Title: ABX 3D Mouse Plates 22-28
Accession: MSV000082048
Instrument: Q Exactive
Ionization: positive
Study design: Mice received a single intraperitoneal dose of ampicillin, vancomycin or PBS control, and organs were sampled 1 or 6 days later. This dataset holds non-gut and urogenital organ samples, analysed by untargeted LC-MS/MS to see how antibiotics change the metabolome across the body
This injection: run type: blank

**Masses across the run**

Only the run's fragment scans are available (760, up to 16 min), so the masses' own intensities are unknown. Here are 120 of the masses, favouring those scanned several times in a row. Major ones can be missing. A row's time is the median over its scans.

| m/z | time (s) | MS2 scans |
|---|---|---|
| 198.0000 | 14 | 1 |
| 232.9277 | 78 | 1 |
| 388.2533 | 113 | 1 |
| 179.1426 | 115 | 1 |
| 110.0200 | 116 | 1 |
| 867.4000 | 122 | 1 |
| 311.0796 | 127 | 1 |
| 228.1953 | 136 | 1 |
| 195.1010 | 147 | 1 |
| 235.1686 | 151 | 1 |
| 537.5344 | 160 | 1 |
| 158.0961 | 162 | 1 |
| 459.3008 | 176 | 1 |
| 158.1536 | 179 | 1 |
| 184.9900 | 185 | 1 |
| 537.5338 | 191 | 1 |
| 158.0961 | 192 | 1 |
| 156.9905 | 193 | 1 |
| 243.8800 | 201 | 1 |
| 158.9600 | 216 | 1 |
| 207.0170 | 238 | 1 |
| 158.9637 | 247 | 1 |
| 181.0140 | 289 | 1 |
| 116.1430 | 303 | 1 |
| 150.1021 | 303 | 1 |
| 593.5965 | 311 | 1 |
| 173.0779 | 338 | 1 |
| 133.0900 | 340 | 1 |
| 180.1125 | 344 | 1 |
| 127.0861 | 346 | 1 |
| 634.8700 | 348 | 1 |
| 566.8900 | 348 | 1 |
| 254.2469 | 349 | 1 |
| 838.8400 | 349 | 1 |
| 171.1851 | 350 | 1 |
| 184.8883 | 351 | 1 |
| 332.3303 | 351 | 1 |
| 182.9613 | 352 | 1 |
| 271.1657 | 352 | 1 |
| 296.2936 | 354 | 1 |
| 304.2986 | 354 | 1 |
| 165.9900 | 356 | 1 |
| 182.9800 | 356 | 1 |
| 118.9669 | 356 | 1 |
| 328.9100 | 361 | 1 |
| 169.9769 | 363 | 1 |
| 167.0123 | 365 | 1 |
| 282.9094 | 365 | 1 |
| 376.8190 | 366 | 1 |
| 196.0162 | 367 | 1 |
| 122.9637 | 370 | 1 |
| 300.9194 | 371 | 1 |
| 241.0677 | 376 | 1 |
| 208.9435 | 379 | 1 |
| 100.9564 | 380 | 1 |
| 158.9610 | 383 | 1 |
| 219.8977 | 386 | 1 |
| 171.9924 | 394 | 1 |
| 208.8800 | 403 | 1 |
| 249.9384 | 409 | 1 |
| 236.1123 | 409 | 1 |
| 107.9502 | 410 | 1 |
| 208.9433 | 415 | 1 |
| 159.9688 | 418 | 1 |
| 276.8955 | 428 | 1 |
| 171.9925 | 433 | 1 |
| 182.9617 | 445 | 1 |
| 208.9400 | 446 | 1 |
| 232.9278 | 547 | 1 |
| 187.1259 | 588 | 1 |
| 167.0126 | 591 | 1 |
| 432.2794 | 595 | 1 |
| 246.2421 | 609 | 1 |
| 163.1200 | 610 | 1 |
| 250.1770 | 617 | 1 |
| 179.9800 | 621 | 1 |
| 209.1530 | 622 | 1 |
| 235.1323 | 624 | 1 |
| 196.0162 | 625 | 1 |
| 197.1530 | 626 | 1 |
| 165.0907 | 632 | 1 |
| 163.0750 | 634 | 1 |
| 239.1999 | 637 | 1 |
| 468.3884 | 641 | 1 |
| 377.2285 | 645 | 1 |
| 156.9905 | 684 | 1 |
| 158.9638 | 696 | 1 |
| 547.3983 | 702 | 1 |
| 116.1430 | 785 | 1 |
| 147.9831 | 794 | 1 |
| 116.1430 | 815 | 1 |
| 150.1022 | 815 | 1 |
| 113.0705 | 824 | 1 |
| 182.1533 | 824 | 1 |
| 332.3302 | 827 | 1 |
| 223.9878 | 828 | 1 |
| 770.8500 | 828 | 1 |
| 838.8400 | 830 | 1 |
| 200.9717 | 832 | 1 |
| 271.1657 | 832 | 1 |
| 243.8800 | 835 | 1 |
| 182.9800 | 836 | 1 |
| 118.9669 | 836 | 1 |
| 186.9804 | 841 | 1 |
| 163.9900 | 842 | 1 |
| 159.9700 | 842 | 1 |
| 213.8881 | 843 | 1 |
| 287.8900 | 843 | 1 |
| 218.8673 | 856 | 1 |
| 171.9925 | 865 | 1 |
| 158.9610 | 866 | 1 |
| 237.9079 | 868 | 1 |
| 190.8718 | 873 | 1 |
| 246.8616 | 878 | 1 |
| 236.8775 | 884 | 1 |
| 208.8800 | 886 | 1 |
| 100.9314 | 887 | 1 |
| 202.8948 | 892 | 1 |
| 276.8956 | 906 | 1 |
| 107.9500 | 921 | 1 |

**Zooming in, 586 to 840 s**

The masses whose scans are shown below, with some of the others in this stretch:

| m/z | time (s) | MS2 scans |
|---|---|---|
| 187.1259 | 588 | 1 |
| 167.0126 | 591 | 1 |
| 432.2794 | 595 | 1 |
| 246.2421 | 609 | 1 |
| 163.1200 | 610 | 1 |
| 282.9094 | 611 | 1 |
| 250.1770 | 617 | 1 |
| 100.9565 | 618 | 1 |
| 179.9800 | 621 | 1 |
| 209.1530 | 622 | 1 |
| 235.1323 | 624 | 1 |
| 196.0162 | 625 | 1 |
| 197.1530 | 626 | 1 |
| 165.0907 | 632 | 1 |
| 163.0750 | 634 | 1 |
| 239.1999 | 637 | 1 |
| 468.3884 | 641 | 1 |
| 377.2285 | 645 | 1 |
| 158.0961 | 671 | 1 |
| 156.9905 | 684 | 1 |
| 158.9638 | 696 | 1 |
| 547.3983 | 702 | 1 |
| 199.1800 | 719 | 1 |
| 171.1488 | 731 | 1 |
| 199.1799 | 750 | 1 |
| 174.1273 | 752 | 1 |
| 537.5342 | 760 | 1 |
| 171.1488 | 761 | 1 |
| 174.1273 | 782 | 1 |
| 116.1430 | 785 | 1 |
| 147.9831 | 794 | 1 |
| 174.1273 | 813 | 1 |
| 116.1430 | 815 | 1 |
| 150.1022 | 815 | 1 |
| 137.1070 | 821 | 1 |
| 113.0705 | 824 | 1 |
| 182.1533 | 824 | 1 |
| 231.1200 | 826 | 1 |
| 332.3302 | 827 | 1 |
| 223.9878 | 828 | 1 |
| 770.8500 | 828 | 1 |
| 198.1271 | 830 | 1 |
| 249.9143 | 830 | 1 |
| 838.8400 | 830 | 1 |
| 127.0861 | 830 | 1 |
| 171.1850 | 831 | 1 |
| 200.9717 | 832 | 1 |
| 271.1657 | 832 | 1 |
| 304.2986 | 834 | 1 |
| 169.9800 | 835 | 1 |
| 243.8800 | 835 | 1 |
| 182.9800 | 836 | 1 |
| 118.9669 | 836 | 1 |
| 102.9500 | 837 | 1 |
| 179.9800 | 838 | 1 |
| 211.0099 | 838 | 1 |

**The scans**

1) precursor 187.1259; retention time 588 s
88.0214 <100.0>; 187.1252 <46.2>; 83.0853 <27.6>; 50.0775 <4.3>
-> Ion C9H19N2S+, likely [M+H]+ of C9H18N2S; structure open. Confidence 0.83.
Ranked candidates for C9H18N2S [M+H]+:
- 3-cyclohexyl-1,1-dimethylthiourea, CN(C)C(=S)NC1CCCCC1 (14%)
- 3-butyl-2,3,6,7-tetrahydro-1,4-thiazepin-5-amine, CCCCC1CSCCC(N)=N1 (4%)
- none of these (82%)
Peak formulas, by exact mass:
- 83.0853 = C6H11+
- 88.0214 = C3H6NS+ loss of C6H13N
- 187.1252 = precursor

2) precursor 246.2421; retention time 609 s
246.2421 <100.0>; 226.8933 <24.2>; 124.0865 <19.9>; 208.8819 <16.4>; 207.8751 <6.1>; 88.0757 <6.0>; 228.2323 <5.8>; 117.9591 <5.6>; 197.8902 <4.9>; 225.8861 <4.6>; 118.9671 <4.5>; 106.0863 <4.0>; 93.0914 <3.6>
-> Ion formula probably C14H32NO2+.

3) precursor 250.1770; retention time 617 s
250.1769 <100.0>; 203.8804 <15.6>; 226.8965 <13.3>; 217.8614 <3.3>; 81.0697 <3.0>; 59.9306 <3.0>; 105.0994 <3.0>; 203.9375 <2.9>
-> Composition C13H25NNaO2+; not identified further. Another ion of the same compound would help confirm this.

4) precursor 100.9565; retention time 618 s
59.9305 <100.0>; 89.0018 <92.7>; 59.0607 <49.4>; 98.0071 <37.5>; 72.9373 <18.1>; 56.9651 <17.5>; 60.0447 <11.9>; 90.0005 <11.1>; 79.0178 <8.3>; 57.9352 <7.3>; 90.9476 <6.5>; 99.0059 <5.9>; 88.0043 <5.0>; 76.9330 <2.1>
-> No annotation.

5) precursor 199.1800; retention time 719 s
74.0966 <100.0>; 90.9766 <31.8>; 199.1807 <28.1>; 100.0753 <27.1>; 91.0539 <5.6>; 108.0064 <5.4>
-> Ion C11H23N2O+, likely [M+H]+ of C11H22N2O; structure open. Confidence 0.99.
Ranked candidates for C11H22N2O [M+H]+:
- 3-cyclohexyl-1,1-diethylurea, CCN(CC)C(=O)NC1CCCCC1 (15%)
- none of these (85%)
Peak formulas, by exact mass:
- 74.0966 = C4H12N+
- 91.0539 = C7H7+
- 100.0753 = C5H10NO+ loss of C6H13N
- 199.1807 = precursor

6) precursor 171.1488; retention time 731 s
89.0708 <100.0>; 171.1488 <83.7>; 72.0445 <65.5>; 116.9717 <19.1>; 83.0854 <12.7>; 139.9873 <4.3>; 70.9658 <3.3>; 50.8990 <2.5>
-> Ion C9H19N2O+, likely [M+H]+ of C9H18N2O; structure open. Confidence 0.96.
Ranked candidates for C9H18N2O [M+H]+:
- 3-Cyclohexyl-1,1-dimethylurea, CN(C)C(=O)NC1CCCCC1 (29%)
- none of these (71%)
Peak formulas, by exact mass:
- 72.0445 = C3H6NO+ loss of C6H13N
- 83.0854 = C6H11+ loss of C3H8N2O
- 89.0708 = C3H9N2O+ loss of C6H10
- 171.1488 = precursor

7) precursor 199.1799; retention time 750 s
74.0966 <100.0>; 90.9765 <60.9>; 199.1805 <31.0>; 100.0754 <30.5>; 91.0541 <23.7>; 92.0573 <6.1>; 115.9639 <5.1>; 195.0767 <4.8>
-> Ion formula probably C11H23N2O+. Confidence 0.61.
Ranked candidates for C11H22N2O [M+H]+:
- 3-cyclohexyl-1,1-diethylurea, CCN(CC)C(=O)NC1CCCCC1 (30%)
- none of these (70%)
Peak formulas, by exact mass:
- 74.0966 = C4H12N+
- 91.0541 = C7H7+
- 100.0754 = C5H10NO+ loss of C6H13N
- 199.1805 = precursor

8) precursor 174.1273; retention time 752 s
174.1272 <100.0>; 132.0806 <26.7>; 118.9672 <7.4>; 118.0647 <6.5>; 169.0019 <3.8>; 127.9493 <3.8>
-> Ion C12H16N+, likely [M+H]+ of C12H15N; structure open. Confidence 0.90.
Peak formulas, by exact mass:
- 118.0647 = C8H8N+ loss of C4H8
- 132.0806 = C9H10N+ loss of C3H6
- 174.1272 = precursor

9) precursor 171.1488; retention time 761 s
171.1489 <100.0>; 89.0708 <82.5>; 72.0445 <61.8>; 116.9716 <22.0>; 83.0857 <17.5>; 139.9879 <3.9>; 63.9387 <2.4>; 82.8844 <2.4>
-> Ion C9H19N2O+, likely [M+H]+ of C9H18N2O; structure open. Confidence 0.96.
Ranked candidates for C9H18N2O [M+H]+:
- 3-Cyclohexyl-1,1-dimethylurea, CN(C)C(=O)NC1CCCCC1 (29%)
- none of these (71%)
Peak formulas, by exact mass:
- 72.0445 = C3H6NO+ loss of C6H13N
- 83.0857 = C6H11+ loss of C3H8N2O
- 89.0708 = C3H9N2O+ loss of C6H10
- 171.1489 = precursor

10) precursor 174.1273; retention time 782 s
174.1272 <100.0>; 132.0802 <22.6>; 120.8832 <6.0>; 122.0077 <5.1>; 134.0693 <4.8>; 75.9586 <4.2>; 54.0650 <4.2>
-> Ion C12H16N+, likely [M+H]+ of C12H15N; structure open.

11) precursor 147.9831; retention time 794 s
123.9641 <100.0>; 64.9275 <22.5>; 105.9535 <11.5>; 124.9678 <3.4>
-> Reads as inorganic or metal-containing ion. Confidence 0.80.

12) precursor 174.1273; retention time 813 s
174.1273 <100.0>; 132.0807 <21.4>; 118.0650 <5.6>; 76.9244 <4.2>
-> Ion C12H16N+, likely [M+H]+ of C12H15N; structure open. Confidence 0.90.
Peak formulas, by exact mass:
- 118.0650 = C8H8N+ loss of C4H8
- 132.0807 = C9H10N+ loss of C3H6
- 174.1273 = precursor

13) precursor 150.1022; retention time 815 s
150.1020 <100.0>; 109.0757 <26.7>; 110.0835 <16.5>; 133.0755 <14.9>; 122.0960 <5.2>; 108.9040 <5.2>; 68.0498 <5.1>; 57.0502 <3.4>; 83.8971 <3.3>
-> Composition C8H12N3+; not identified further. Confidence 1.00.
Peak formulas, by exact mass:
- 68.0498 = C4H6N+ loss of C4H6N2
- 109.0757 = C6H9N2+ loss of C2H3N
- 133.0755 = C8H9N2+ loss of NH3
- 150.1020 = precursor

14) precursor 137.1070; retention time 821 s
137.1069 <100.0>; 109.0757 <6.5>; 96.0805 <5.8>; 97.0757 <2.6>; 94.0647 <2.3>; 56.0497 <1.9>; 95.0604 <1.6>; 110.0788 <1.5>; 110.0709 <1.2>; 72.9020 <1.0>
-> Composition C8H13N2+; not identified further. Confidence 1.00.
Peak formulas, by exact mass:
- 56.0497 = C3H6N+ loss of C5H7N
- 94.0647 = C6H8N+ loss of C2H5N
- 95.0604 = C5H7N2+ loss of C3H6
- 96.0805 = C6H10N+ loss of C2H3N
- 97.0757 = C5H9N2+ loss of C3H4
- 109.0757 = C6H9N2+ loss of C2H4
- 137.1069 = precursor

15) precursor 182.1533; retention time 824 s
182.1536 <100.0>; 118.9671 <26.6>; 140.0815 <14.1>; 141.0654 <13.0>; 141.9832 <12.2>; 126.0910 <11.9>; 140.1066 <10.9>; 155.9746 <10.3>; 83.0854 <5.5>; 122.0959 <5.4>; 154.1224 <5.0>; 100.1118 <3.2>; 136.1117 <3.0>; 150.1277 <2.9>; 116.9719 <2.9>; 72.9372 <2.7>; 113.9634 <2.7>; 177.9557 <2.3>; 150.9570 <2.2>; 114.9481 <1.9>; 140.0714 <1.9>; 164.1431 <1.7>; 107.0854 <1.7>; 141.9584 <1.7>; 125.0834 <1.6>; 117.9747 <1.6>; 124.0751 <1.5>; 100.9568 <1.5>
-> Ion formula probably C11H20NO+. This spectrum alone may not be enough to confirm it.

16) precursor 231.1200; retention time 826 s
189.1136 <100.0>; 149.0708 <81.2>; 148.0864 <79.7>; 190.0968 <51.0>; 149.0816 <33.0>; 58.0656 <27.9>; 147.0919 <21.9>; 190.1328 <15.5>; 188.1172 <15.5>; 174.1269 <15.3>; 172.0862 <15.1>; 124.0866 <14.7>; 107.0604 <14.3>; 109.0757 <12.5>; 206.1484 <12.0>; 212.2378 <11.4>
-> Unknown.

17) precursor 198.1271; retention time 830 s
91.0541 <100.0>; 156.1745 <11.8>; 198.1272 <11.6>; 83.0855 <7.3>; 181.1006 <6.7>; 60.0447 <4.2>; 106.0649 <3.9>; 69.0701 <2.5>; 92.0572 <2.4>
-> Composition C14H16N+; not identified further. Confidence 1.00.
Peak formulas, by exact mass:
- 83.0855 = C6H11+
- 91.0541 = C7H7+
- 181.1006 = C14H13+ loss of NH3
- 198.1272 = precursor

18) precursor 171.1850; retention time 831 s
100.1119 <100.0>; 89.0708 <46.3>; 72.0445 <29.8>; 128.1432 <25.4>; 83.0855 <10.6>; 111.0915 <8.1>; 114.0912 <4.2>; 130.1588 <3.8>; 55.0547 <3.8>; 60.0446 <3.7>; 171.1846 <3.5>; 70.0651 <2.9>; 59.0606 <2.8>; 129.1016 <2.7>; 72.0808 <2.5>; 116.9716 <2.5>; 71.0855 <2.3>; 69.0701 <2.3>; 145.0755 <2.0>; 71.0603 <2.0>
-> Ion C10H23N2+, likely [M+H]+ of C10H22N2; structure open. Confidence 0.86.
Peak formulas, by exact mass:
- 83.0855 = C6H11+ loss of C4H12N2
- 100.1119 = C6H14N+ loss of C4H9N
- 128.1432 = C8H18N+ loss of C2H5N
- 171.1846 = precursor

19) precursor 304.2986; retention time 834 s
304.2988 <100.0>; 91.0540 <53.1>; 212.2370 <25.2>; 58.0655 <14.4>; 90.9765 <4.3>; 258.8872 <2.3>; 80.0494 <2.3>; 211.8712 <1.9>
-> Benzododecinium, CCCCCCCCCCCC[N+](C)(C)Cc1ccccc1 or a close isomer (C21H38N, [M]+). Confidence 0.95.
Ranked candidates for C21H38N [M]+:
- Benzododecinium, CCCCCCCCCCCC[N+](C)(C)Cc1ccccc1 (48%)
- none of these (52%)
Peak formulas, by exact mass:
- 58.0655 = C3H8N+
- 80.0494 = C5H6N+
- 91.0540 = C7H7+
- 212.2370 = C14H30N+ loss of C7H8
- 304.2988 = precursor

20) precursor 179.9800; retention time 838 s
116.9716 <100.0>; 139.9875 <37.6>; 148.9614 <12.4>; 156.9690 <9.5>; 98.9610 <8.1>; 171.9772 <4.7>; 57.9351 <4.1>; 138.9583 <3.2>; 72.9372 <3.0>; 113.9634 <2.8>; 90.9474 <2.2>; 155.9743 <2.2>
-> Reads as inorganic or metal-containing ion. Confidence 0.80.

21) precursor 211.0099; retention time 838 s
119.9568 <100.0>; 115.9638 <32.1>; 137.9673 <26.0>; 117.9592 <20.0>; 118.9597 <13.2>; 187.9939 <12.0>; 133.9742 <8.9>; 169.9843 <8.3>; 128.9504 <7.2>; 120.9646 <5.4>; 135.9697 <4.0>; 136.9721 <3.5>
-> Reads as inorganic or metal-containing ion. Confidence 0.80.

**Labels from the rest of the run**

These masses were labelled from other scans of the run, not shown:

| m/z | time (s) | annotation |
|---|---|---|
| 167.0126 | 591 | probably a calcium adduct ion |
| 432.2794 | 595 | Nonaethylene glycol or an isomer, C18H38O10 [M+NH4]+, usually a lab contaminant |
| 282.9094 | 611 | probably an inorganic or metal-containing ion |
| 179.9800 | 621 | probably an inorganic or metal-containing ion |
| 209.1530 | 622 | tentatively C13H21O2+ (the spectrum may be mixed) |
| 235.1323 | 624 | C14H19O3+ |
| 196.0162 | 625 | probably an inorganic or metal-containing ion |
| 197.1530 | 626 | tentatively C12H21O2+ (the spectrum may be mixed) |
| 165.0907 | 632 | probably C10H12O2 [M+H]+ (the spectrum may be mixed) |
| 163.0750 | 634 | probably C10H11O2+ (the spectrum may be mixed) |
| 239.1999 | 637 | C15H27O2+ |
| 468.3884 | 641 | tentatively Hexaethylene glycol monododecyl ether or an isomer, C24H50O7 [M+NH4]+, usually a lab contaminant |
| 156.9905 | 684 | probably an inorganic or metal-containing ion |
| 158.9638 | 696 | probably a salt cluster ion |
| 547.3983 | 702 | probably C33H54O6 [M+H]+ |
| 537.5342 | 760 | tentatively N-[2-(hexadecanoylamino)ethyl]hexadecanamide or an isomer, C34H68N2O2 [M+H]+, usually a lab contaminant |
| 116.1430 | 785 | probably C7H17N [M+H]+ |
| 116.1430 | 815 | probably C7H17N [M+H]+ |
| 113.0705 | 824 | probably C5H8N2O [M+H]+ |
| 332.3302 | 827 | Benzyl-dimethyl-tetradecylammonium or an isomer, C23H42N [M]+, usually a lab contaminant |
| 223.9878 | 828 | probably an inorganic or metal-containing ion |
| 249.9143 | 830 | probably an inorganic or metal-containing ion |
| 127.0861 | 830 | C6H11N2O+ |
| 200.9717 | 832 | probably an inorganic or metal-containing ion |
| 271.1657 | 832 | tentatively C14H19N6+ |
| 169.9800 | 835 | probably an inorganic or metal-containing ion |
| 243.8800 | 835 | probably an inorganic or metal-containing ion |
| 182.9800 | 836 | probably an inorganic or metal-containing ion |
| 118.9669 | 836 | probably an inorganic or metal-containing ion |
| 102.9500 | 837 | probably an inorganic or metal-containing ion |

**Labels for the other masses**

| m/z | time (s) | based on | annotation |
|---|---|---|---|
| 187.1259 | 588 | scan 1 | probably C9H18N2S [M+H]+ |
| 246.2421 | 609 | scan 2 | tentatively C14H32NO2+ |
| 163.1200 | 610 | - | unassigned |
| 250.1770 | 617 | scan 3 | probably C13H25NNaO2+ |
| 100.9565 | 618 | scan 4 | unassigned |
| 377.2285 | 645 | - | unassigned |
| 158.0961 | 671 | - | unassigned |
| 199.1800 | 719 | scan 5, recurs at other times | probably C11H22N2O [M+H]+ (perhaps background, or a peak's tail) |
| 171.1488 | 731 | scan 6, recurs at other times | probably C9H18N2O [M+H]+ (perhaps background, or a peak's tail) |
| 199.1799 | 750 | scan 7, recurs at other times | tentatively C11H23N2O+ (perhaps background, or a peak's tail) |
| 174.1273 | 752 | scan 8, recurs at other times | probably C12H15N [M+H]+ (perhaps background, or a peak's tail) |
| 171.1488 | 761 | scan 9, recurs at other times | probably C9H18N2O [M+H]+ (perhaps background, or a peak's tail) |
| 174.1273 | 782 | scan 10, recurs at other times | probably C12H15N [M+H]+ (perhaps background, or a peak's tail) |
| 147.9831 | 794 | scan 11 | probably an inorganic or metal-containing ion |
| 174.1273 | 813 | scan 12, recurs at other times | probably C12H15N [M+H]+ (perhaps background, or a peak's tail) |
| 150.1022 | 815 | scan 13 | C8H12N3+ |
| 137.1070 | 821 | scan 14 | C8H13N2+ |
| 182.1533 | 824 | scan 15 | tentatively C11H20NO+ |
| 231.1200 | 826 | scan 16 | unassigned |
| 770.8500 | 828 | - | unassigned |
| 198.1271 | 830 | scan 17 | C14H16N+ |
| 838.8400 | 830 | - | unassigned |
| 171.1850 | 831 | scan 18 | probably C10H22N2 [M+H]+ |
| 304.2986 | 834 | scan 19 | Benzododecinium or an isomer, C21H38N [M]+, usually a lab contaminant |
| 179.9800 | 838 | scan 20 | probably an inorganic or metal-containing ion |
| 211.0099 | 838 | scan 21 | probably an inorganic or metal-containing ion |